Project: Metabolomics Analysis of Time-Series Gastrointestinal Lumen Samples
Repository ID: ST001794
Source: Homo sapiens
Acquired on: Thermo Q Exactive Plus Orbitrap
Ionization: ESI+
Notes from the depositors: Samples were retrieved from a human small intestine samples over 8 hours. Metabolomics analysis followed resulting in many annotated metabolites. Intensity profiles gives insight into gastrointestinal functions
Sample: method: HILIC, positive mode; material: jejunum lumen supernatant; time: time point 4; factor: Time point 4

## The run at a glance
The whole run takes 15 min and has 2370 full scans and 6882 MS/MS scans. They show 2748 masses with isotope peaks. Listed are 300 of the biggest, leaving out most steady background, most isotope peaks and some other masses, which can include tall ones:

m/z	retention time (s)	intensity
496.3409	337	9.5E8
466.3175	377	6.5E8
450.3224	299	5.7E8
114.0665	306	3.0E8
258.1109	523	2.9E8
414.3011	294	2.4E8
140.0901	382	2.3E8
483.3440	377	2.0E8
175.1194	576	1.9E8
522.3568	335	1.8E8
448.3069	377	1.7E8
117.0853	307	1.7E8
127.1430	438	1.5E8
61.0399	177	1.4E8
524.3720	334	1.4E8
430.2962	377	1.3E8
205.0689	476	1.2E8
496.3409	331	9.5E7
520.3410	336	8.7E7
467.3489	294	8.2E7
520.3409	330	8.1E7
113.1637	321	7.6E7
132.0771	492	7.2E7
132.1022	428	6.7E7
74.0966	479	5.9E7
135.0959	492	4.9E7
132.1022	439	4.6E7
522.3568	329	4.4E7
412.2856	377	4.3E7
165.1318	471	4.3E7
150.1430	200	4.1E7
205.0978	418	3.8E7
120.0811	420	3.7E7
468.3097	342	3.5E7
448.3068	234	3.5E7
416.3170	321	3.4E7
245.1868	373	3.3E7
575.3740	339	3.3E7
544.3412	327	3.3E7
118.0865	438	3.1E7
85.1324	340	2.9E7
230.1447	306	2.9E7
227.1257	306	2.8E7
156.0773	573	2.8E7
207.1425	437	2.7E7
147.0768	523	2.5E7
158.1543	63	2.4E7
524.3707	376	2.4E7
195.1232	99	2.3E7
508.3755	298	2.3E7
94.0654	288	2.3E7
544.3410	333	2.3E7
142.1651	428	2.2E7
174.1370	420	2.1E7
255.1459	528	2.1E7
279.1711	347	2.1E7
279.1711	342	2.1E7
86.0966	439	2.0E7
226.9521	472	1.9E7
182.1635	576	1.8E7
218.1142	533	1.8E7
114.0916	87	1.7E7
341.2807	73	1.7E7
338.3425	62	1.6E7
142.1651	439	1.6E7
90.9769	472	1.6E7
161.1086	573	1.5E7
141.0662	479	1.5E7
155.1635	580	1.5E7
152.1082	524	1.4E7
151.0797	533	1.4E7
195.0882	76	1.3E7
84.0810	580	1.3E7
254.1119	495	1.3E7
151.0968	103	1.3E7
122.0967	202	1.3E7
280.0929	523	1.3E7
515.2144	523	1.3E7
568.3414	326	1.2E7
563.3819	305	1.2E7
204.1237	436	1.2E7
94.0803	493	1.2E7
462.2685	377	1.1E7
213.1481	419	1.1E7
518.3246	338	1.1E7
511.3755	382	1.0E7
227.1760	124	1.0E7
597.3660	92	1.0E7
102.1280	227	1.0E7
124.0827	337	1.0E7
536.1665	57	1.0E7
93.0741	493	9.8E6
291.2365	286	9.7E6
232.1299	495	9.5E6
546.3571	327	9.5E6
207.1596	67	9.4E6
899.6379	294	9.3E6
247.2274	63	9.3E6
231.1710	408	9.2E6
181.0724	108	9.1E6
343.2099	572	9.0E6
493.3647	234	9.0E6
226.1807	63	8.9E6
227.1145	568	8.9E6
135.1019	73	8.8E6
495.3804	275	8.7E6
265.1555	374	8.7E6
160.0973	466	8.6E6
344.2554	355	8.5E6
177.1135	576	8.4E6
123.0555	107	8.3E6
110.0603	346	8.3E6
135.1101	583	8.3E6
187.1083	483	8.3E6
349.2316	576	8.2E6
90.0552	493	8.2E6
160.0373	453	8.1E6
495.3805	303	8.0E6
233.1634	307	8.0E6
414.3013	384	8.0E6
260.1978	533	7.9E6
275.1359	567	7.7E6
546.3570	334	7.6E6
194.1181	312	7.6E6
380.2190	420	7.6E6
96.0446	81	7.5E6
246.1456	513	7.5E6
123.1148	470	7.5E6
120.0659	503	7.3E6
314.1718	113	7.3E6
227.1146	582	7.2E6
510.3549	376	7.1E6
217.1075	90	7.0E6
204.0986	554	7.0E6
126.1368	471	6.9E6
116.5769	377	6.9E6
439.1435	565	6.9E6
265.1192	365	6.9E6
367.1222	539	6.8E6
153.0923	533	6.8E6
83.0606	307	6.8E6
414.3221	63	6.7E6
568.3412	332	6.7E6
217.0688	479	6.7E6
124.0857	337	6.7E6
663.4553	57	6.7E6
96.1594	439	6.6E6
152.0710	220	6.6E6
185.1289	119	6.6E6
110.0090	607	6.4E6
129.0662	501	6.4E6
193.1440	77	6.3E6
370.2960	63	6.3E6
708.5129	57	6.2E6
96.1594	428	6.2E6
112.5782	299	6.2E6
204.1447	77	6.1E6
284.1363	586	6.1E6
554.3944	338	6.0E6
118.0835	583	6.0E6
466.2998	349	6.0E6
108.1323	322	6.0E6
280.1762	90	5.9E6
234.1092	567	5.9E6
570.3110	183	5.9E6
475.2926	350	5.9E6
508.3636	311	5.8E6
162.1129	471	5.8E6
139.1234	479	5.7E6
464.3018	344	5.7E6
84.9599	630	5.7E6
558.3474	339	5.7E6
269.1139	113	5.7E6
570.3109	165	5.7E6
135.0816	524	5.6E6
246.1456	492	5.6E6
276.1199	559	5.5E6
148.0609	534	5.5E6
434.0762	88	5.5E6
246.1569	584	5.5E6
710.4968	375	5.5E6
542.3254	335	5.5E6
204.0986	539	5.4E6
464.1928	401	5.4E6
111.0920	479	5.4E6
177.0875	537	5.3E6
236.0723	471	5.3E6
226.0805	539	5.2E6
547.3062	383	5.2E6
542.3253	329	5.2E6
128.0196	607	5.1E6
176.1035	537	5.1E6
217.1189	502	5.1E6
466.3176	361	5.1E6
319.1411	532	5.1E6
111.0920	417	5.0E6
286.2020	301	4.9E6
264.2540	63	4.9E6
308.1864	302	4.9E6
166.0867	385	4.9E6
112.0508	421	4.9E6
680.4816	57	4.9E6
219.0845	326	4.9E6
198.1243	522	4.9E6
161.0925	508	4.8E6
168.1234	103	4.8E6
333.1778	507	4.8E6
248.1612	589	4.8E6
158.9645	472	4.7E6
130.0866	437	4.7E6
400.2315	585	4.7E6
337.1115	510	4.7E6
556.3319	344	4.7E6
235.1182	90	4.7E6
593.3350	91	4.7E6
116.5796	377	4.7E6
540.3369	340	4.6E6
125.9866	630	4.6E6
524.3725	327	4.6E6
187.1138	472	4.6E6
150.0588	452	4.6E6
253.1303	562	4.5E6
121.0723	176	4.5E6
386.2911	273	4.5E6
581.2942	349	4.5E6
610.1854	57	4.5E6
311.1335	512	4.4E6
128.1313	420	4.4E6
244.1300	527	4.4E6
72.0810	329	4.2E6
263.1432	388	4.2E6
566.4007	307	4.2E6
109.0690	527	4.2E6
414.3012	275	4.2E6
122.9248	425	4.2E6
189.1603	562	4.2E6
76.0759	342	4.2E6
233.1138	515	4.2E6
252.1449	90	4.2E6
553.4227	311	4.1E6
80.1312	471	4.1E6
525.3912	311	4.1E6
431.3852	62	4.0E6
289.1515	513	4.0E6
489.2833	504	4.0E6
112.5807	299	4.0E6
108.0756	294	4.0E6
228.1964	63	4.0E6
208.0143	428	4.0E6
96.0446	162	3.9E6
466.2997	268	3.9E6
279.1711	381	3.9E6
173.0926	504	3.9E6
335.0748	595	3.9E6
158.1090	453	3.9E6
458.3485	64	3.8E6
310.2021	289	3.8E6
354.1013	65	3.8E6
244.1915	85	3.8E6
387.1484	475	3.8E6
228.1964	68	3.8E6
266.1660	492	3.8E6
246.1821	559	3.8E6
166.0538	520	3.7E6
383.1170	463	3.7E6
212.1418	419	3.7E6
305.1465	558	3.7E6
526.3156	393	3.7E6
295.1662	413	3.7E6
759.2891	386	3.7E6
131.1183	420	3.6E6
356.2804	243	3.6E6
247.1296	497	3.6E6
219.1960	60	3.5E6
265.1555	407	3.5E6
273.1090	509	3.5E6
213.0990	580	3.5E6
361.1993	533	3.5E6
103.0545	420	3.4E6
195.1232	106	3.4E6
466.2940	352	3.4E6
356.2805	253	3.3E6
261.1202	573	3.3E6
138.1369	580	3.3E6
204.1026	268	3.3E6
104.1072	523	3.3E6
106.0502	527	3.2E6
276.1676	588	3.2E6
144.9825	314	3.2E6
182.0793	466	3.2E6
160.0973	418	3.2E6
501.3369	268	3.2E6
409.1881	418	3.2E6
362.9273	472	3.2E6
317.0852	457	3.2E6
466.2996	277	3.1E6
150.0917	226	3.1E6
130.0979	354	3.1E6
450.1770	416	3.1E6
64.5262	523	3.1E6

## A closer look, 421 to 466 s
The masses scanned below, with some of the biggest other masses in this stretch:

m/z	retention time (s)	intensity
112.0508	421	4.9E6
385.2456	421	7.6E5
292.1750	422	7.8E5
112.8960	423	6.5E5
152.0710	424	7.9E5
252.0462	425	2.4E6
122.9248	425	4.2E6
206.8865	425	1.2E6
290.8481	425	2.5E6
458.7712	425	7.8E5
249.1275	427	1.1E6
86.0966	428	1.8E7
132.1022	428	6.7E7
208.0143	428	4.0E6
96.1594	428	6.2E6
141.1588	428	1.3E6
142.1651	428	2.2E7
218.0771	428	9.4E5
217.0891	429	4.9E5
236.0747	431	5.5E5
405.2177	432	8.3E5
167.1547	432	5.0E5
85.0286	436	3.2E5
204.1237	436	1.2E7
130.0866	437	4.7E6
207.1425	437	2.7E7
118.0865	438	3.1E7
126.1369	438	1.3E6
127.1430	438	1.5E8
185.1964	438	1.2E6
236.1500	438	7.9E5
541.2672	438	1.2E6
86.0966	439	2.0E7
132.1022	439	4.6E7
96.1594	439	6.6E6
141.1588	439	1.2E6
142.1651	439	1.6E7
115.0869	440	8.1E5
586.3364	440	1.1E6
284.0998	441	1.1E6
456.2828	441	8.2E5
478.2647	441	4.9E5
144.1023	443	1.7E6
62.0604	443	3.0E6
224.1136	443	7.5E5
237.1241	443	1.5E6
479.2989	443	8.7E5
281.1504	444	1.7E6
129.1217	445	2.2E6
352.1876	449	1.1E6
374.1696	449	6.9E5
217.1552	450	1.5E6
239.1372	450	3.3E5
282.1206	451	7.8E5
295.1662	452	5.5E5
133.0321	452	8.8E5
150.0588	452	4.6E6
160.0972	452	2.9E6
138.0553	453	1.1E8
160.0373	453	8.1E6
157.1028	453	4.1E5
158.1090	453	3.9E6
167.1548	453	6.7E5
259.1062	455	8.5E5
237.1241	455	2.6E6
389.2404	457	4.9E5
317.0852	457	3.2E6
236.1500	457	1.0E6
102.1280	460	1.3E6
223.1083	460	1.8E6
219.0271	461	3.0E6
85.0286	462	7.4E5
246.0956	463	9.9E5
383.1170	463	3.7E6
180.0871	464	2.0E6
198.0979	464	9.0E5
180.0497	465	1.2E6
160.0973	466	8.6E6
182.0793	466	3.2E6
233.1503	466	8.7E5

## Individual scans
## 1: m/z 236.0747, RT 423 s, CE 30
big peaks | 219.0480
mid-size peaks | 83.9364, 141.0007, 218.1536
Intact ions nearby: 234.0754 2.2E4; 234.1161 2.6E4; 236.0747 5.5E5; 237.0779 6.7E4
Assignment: Best ion formula, uncertain: C12H14NO2S+.
Peak assignments: 141.0007 = C6H5O2S+; 219.0480 = C12H11O2S+

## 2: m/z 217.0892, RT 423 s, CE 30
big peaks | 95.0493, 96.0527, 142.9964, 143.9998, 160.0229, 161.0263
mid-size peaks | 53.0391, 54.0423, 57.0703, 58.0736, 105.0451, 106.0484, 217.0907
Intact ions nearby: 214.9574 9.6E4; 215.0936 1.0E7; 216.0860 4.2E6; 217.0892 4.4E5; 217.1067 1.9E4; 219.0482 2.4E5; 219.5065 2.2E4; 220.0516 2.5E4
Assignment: Reads as magnesium adduct ion (MgC4H16N3O4Na+).

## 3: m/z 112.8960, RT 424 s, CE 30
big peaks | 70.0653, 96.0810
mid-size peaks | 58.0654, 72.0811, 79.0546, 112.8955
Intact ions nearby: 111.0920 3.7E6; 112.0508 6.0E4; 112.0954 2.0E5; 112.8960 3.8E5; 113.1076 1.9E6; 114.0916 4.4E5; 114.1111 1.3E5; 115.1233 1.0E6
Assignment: Unknown. The spectrum may be mixed.

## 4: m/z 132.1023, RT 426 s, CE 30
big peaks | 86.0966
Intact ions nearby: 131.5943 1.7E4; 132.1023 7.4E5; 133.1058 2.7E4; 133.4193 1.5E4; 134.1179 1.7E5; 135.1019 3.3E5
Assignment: Ion C6H14NO2+, likely [M+H]+ of C6H13NO2; structure open. This scan alone may not settle the call.
Peak assignments: 86.0966 = C5H12N+
Structure candidates for C6H13NO2 [M+H]+, most likely first: Leucine, CC(C)CC(N)C(=O)O 0.25; Isoleucine, CCC(C)C(N)C(=O)O 0.05; other 0.70

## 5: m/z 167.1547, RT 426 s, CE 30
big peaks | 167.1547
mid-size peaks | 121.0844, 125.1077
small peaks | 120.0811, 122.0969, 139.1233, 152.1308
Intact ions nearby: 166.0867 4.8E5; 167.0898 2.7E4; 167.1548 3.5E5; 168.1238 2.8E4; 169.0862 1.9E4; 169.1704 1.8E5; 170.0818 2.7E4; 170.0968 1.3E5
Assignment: The ion is C10H19N2+. This scan alone may not settle the call.
Peak assignments: 122.0969 = C8H12N+; 125.1077 = C7H13N2+; 139.1233 = C8H15N2+; 167.1547 = precursor

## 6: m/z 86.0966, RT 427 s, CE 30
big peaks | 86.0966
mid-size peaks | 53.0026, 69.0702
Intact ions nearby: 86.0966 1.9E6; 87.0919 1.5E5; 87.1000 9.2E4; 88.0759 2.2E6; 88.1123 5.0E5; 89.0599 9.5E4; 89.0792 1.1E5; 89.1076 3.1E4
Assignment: Comes out with scan 4, whose fragments include this mass, so it may be a piece broken off in the ion source. Going by this scan only: The ion is C5H12N+.

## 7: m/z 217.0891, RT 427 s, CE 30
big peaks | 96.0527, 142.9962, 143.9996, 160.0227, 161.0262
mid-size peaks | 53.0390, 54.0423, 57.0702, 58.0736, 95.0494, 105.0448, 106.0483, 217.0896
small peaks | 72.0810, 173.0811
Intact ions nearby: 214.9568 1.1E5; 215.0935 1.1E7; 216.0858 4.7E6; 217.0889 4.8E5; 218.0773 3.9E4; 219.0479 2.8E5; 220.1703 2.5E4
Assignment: Reads as magnesium adduct ion (MgC4H16N3O4Na+).

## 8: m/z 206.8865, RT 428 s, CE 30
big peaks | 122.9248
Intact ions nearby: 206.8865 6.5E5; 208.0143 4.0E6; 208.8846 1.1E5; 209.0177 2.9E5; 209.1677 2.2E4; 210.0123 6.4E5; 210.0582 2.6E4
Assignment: Reads as inorganic or metal-containing ion.

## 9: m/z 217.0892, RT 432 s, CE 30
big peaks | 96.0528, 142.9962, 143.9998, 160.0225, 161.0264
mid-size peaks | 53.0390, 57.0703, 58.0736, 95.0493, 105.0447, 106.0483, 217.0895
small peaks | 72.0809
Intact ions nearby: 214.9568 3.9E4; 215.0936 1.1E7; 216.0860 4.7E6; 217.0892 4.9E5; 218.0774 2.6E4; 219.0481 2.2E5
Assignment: Reads as magnesium adduct ion (MgC4H16N3O4Na+).

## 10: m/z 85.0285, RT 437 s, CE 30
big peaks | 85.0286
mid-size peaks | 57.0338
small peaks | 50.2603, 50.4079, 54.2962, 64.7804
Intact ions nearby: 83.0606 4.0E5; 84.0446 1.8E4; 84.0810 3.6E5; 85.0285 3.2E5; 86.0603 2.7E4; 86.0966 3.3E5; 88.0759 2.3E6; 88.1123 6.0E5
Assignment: Best ion formula, uncertain: C4H5O2+. May be an in-source fragment.
Peak assignments: 57.0338 = C3H5O+; 85.0286 = precursor

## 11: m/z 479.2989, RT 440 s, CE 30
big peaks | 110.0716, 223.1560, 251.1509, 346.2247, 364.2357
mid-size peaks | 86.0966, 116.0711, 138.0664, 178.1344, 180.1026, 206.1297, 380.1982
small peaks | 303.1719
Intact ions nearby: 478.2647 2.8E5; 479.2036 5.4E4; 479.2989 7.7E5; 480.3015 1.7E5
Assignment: Ion C23H39N6O5+, likely [M+H]+ of C23H38N6O5; structure open. Likely class: Polypeptides.
Peak assignments: 86.0966 = C5H12N+; 110.0716 = C5H8N3+; 116.0711 = C5H10NO2+; 138.0664 = C6H8N3O+; 178.1344 = C10H16N3+; 180.1026 = C10H14NO2+; 206.1297 = C11H16N3O+; 223.1560 = C11H19N4O+; 251.1509 = C12H19N4O2+; 303.1719 = C17H23N2O3+; 346.2247 = C18H28N5O2+; 364.2357 = C18H30N5O3+
Structure candidates for C23H38N6O5 [M+H]+, most likely first: CC(C)CC(NC(=O)C(N)Cc1cnc[nH]1)C(=O)NC(CC(C)C)C(=O)N1CCCC1C(=O)O (in silico) 0.08; CC(C)CC(N)C(=O)NC(Cc1cnc[nH]1)C(=O)NC(CC(C)C)C(=O)N1CCCC1C(=O)O (in silico) 0.05; other 0.87

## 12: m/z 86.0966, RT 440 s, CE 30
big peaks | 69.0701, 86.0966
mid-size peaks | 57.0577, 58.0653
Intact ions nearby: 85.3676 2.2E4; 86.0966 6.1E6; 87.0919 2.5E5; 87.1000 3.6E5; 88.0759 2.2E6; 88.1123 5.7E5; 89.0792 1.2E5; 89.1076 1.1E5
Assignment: The ion is C5H12N+.
Peak assignments: 58.0653 = C3H8N+; 69.0701 = C5H9+; 86.0966 = precursor

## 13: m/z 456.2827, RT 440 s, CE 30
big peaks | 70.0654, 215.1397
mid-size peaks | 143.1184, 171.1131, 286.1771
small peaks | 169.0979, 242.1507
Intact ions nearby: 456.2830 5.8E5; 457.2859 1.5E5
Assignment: [M+H]+ of C21H37N5O6; a weak lead is CC(N)C(=O)NC(C)C(=O)N1CCCC1C(=O)NC(C(=O)NC(C(=O)O)C(C)C)C(C)C or something close to it. Likely class: Polypeptides.
Peak assignments: 70.0654 = C4H8N+; 143.1184 = C7H15N2O+; 169.0979 = C8H13N2O2+; 171.1131 = C8H15N2O2+; 215.1397 = C10H19N2O3+; 242.1507 = C11H20N3O3+; 286.1771 = C13H24N3O4+

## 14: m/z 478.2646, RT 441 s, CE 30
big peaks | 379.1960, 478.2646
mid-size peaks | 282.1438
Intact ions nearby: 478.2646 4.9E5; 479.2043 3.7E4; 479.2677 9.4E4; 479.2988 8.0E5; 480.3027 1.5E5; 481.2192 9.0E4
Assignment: Comes out with scan 13, and together they fit one molecule, C21H37N5O6, as [M+H]+ there and [M+Na]+ here. That would make the ion C21H37N5NaO6+.
Peak assignments: 282.1438 = C11H21N3NaO4+; 379.1960 = C16H28N4NaO5+; 478.2646 = precursor

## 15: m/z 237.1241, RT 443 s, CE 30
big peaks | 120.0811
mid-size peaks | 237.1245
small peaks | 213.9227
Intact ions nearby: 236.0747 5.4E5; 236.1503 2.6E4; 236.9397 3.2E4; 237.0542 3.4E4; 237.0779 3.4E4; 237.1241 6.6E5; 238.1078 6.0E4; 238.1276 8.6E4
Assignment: The ion is C12H17N2O3+.
Peak assignments: 120.0811 = C8H10N+; 237.1245 = precursor

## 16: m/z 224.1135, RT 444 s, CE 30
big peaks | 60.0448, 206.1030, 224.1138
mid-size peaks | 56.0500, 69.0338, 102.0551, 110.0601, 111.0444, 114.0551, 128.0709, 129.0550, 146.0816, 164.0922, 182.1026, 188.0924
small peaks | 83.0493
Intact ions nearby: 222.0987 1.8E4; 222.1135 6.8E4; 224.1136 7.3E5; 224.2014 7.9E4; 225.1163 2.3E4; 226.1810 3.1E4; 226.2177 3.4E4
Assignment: Ion C8H18NO6+, likely [M+H]+ of C8H17NO6; structure open. Likely class: Organooxygen compounds.
Peak assignments: 56.0500 = C3H6N+; 60.0448 = C2H6NO+; 69.0338 = C4H5O+; 83.0493 = C5H7O+; 102.0551 = C4H8NO2+; 110.0601 = C6H8NO+; 111.0444 = C6H7O2+; 114.0551 = C5H8NO2+; 128.0709 = C6H10NO2+; 129.0550 = C6H9O3+; 146.0816 = C6H12NO3+; 164.0922 = C6H14NO4+; 182.1026 = C6H16NO5+; 188.0924 = C8H14NO4+; 206.1030 = C8H16NO5+; 224.1138 = precursor
Structure candidates for C8H17NO6 [M+H]+, most likely first: N-(1,3,4,5,6-pentahydroxyhexan-2-yl)acetamide, CC(=O)NC(CO)C(O)C(O)C(O)CO 0.45; N-[(2S,3R,4R,5R)-2,3,4,5,6-pentahydroxyhexyl]acetamide, CC(=O)NCC(O)C(O)C(O)C(O)CO 0.10; CC(=O)NC(CO)C(O)C(CO)OCO 0.04; other 0.41

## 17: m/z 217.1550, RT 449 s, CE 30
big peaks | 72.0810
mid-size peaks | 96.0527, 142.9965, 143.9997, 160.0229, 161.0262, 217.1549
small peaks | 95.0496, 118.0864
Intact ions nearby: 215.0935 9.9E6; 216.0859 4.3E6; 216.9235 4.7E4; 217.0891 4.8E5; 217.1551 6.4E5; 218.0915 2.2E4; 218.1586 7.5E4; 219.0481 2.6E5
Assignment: Ion C10H21N2O3+, likely [M+H]+ of C10H20N2O3; structure open. Likely class: Carboxylic acids and derivatives.
Peak assignments: 72.0810 = C4H10N+; 95.0496 = C6H7O+; 118.0864 = C5H12NO2+; 217.1549 = precursor
Structure candidates for C10H20N2O3 [M+H]+, most likely first: Valylvaline, CC(C)C(N)C(=O)NC(C(=O)O)C(C)C 0.15; other 0.85

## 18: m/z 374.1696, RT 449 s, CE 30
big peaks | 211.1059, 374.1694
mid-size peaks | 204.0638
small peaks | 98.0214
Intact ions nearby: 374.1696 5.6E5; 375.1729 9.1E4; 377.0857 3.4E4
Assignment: Best ion formula, uncertain: C17H25N3NaO5+.
Peak assignments: 98.0214 = C2H5NNaO2+; 204.0638 = C9H11NNaO3+; 211.1059 = C8H16N2NaO3+; 374.1694 = precursor

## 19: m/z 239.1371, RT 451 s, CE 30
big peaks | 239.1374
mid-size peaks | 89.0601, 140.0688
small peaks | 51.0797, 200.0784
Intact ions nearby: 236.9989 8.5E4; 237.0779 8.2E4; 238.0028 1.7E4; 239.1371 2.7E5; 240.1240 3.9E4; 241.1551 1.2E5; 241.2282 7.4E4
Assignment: Comes out with scan 17, and the two masses fit one molecule, C10H20N2O3, as [M+H]+ there and [M+Na]+ here. That would make the ion C10H20N2NaO3+.
Peak assignments: 89.0601 = C4H9O2+; 140.0688 = C5H11NNaO2+; 239.1374 = precursor

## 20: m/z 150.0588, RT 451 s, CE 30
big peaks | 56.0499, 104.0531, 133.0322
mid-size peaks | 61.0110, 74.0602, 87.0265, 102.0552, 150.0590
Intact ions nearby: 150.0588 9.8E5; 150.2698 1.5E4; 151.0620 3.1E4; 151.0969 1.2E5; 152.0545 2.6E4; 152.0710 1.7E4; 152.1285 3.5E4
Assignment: Neutral formula C5H11NO2S ([M+H]+); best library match Methionine, SMILES CSCCC(N)C(=O)O. Regioisomers cannot be ruled out by MS2. Class: Organic acids and derivatives / Carboxylic acids and derivatives.
Peak assignments: 56.0499 = C3H6N+; 61.0110 = C2H5S+; 74.0602 = C3H8NO+; 87.0265 = C4H7S+; 102.0552 = C4H8NO2+; 104.0531 = C4H10NS+; 133.0322 = C5H9O2S+; 150.0590 = precursor

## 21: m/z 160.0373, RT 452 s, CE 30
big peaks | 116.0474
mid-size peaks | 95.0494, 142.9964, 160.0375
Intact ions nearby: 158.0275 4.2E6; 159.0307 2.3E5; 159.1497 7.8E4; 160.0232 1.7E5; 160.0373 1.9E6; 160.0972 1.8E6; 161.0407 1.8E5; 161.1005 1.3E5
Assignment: Likely phenylcarbamic acid, O=C(O)Nc1ccccc1 (C7H7NO2, [M+Na]+). The spectrum may be mixed.
Peak assignments: 95.0494 = C6H7O+; 116.0474 = C6H7NNa+; 160.0375 = precursor
Structure candidates for C7H7NO2 [M+Na]+, most likely first: phenylcarbamic acid, O=C(O)Nc1ccccc1 0.72; other 0.28

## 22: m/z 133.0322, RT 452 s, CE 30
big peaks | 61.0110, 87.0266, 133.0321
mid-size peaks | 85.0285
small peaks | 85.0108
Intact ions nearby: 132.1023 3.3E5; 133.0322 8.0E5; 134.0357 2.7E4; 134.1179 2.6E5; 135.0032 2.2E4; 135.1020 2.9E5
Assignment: Appears at about the same time as scan 20, and the two masses fit one molecule, C5H11NO2S, as [M+H]+ there and [M+H-NH3]+ here. So this ion is probably C5H9O2S+.
Peak assignments: 61.0110 = C2H5S+; 85.0108 = C4H5S+; 85.0285 = C4H5O2+; 87.0266 = C4H7S+; 133.0321 = precursor

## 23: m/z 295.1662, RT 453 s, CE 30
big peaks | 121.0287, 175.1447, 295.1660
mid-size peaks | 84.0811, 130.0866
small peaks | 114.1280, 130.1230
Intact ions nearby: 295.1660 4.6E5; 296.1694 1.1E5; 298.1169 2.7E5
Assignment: Ion C15H23N2O4+, likely [M+H]+ of C15H22N2O4; structure open.
Peak assignments: 84.0811 = C5H10N+; 114.1280 = C7H16N+; 121.0287 = C7H5O2+; 130.0866 = C6H12NO2+; 130.1230 = C7H16NO+; 175.1447 = C8H19N2O2+; 295.1660 = precursor

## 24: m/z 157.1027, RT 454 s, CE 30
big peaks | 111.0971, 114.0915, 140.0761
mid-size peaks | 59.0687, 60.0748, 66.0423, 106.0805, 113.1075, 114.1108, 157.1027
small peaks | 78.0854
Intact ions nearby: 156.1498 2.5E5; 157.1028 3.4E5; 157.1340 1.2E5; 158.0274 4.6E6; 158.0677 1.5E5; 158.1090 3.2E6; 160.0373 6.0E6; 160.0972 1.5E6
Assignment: Losses from the precursor: NH3 to 140.0761, CH2O2 to 111.0971.

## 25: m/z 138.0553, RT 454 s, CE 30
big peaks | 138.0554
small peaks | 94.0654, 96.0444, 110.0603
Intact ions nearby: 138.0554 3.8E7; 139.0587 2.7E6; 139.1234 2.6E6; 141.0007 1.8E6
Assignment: Elutes with scan 21, and together they fit one molecule, C7H7NO2, as [M+Na]+ there and [M+H]+ here. That would make the ion C7H8NO2+.
Peak assignments: 94.0654 = C6H8N+; 96.0444 = C5H6NO+; 110.0603 = C6H8NO+; 138.0554 = precursor

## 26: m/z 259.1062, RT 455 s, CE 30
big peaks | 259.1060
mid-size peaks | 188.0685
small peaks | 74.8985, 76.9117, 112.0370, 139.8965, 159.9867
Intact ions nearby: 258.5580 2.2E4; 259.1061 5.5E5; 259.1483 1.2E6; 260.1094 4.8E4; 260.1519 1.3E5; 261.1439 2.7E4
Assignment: [M+Na]+ of C12H16N2O3; a weak lead is Ala-phe, CC(N)C(=O)NC(Cc1ccccc1)C(=O)O or something close to it. The spectrum may be mixed.
Peak assignments: 112.0370 = C3H7NNaO2+; 188.0685 = C9H11NNaO2+; 259.1060 = precursor

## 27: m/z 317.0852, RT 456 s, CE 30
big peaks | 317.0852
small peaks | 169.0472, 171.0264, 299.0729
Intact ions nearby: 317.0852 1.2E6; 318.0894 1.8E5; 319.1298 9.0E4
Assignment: Ion C11H18NaO9+, likely [M+Na]+ of C11H18O9; structure open.
Peak assignments: 169.0472 = C6H10NaO4+; 171.0264 = C5H8NaO5+; 317.0852 = precursor

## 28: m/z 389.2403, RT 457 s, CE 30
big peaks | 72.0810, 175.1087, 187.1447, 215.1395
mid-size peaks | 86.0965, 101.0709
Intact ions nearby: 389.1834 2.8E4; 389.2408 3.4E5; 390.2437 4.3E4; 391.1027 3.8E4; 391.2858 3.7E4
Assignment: Ion C17H33N4O6+, likely [M+H]+ of C17H32N4O6; structure open.
Peak assignments: 72.0810 = C4H10N+; 86.0965 = C5H12N+; 101.0709 = C4H9N2O+; 175.1087 = C7H15N2O3+; 187.1447 = C9H19N2O2+; 215.1395 = C10H19N2O3+

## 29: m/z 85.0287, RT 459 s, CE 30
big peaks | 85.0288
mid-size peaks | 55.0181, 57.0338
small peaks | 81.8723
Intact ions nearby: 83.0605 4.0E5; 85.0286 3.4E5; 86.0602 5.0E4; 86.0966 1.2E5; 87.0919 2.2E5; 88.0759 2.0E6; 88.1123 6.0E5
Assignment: Ion C4H5O2+, likely [M+H]+ of C4H4O2; structure open.
Peak assignments: 55.0181 = C3H3O+; 57.0338 = C3H5O+; 85.0288 = precursor
Structure candidates for C4H4O2 [M+H]+, most likely first: 2-oxabicyclo[1.1.1]pentan-4-one, O=C1C2CC1O2 0.35; 2(5H)-Furanone, O=C1C=CCO1 0.27; 3-methylideneoxirane-2-carbaldehyde, C=C1OC1C=O 0.05; other 0.33

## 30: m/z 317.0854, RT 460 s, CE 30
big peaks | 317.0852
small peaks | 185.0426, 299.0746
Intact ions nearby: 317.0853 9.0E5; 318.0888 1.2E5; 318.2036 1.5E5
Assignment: Best ion formula, uncertain: C11H18NaO9+. This scan alone may not settle the call.
Peak assignments: 185.0426 = C6H10NaO5+; 299.0746 = C11H16NaO8+; 317.0852 = precursor

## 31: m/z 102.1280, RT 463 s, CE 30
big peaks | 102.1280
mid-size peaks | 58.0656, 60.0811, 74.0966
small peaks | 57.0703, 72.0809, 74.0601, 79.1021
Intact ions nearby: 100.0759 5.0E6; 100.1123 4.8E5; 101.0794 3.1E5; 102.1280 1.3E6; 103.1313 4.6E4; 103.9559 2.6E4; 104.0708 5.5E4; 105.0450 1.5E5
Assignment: The ion is C6H16N+. Likely class: Organonitrogen compounds.
Peak assignments: 57.0703 = C4H9+; 58.0656 = C3H8N+; 60.0811 = C3H10N+; 72.0809 = C4H10N+; 74.0966 = C4H12N+; 102.1280 = precursor

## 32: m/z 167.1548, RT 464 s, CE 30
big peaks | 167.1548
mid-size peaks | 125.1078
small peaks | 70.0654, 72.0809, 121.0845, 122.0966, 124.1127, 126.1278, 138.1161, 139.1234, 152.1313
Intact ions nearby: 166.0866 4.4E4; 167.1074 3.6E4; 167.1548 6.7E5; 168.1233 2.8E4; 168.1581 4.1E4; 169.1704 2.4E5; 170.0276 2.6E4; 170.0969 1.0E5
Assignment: The ion is C10H19N2+.
Peak assignments: 70.0654 = C4H8N+; 72.0809 = C4H10N+; 122.0966 = C8H12N+; 124.1127 = C8H14N+; 125.1078 = C7H13N2+; 126.1278 = C8H16N+; 139.1234 = C8H15N2+; 167.1548 = precursor

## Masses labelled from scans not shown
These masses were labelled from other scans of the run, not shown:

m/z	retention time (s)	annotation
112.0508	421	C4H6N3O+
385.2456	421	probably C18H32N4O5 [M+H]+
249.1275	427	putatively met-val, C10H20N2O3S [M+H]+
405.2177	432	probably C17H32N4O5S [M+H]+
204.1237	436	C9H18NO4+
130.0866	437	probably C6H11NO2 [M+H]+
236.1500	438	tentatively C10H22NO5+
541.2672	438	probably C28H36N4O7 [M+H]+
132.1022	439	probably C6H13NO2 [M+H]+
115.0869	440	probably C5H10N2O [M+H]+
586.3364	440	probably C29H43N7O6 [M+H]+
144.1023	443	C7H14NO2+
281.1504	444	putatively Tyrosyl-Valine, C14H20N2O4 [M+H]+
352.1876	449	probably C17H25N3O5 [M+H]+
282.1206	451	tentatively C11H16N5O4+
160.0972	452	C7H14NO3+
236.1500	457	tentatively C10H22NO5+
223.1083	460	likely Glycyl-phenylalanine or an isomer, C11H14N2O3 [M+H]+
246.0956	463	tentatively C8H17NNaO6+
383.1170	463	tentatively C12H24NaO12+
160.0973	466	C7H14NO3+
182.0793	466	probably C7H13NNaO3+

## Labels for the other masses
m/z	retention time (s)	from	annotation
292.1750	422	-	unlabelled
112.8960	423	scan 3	unlabelled
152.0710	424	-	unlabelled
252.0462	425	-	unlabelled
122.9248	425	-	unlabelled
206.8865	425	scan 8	probably an inorganic or metal-containing ion
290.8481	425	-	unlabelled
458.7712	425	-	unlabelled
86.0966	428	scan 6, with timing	C5H12N+, probably an in-source fragment of the molecule that gives 132.1022 (C6H13NO2)
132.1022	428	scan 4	probably C6H13NO2 [M+H]+
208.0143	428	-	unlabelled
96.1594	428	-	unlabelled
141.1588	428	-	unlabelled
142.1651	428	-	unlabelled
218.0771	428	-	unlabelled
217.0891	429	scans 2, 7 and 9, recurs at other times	probably a magnesium adduct ion (perhaps background, or a peak's tail)
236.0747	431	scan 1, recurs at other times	tentatively C12H14NO2S+ (perhaps background, or a peak's tail)
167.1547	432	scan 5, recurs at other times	probably C10H19N2+ (perhaps background, or a peak's tail)
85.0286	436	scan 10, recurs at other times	tentatively C4H5O2+ (perhaps background, or a peak's tail)
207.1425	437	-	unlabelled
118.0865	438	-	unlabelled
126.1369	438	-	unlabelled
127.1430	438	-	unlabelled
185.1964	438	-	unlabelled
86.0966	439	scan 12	C5H12N+
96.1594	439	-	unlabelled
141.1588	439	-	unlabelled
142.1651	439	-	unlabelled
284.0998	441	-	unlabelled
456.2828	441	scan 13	tentatively CC(N)C(=O)NC(C)C(=O)N1CCCC1C(=O)NC(C(=O)NC(C(=O)O)C(C)C)C(C)C or an isomer, C21H37N5O6 [M+H]+
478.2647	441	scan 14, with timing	probably [M+Na]+ of the molecule that gives 456.2828 (C21H37N5O6)
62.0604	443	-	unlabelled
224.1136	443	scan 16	probably C8H17NO6 [M+H]+
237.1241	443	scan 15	C12H17N2O3+
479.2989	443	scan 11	probably C23H38N6O5 [M+H]+
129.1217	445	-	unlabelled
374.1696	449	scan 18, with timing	probably [M+Na]+ of the molecule that gives 352.1876 (C17H25N3O5)
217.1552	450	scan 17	probably C10H20N2O3 [M+H]+
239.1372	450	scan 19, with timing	probably [M+Na]+ of the molecule that gives 217.1552 (C10H20N2O3)
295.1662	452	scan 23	probably C15H22N2O4 [M+H]+
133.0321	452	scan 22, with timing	probably [M+H-NH3]+ of the molecule that gives 150.0588 (putatively Methionine)
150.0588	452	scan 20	putatively Methionine, C5H11NO2S [M+H]+
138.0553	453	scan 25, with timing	probably [M+H]+ of the molecule that gives 160.0373 (likely phenylcarbamic acid)
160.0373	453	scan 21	likely phenylcarbamic acid, C7H7NO2 [M+Na]+ (the spectrum may be mixed)
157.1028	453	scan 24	unlabelled
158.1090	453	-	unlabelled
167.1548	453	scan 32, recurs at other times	C10H19N2+ (perhaps background, or a peak's tail)
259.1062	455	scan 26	tentatively Ala-phe or an isomer, C12H16N2O3 [M+Na]+ (the spectrum may be mixed)
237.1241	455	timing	probably [M+H]+ of the molecule that gives 259.1062 (tentatively Ala-phe or an isomer)
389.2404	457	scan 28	probably C17H32N4O6 [M+H]+
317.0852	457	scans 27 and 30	probably C11H18O9 [M+Na]+
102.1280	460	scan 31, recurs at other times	C6H16N+ (perhaps background, or a peak's tail)
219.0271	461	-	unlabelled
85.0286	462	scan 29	probably C4H4O2 [M+H]+
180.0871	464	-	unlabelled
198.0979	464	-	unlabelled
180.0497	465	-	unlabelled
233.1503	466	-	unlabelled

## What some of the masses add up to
- At 428 s, 2 masses probably come from one molecule, C6H13NO2: 132.1022 [M+H]+ and 86.0966 fragment.
- At 441 s, 2 masses probably come from one molecule, tentatively CC(N)C(=O)NC(C)C(=O)N1CCCC1C(=O)NC(C(=O)NC(C(=O)O)C(C)C)C(C)C or an isomer (C21H37N5O6): 456.2828 [M+H]+ and 478.2647 [M+Na]+.
- At 449 s, 2 masses probably come from one molecule, C17H25N3O5: 352.1876 [M+H]+ and 374.1696 [M+Na]+.
- At 450 s, 2 masses probably come from one molecule, C10H20N2O3: 217.1552 [M+H]+ and 239.1372 [M+Na]+.
- At 452 s, 2 masses probably come from one molecule, putatively Methionine (C5H11NO2S): 150.0588 [M+H]+ and 133.0321 [M+H-NH3]+.
- At 453 s, 2 masses probably come from one molecule, likely phenylcarbamic acid (C7H7NO2): 160.0373 [M+Na]+ and 138.0553 [M+H]+.
- At 455 s, 2 masses probably come from one molecule, tentatively Ala-phe or an isomer (C12H16N2O3): 259.1062 [M+Na]+ and 237.1241 [M+H]+.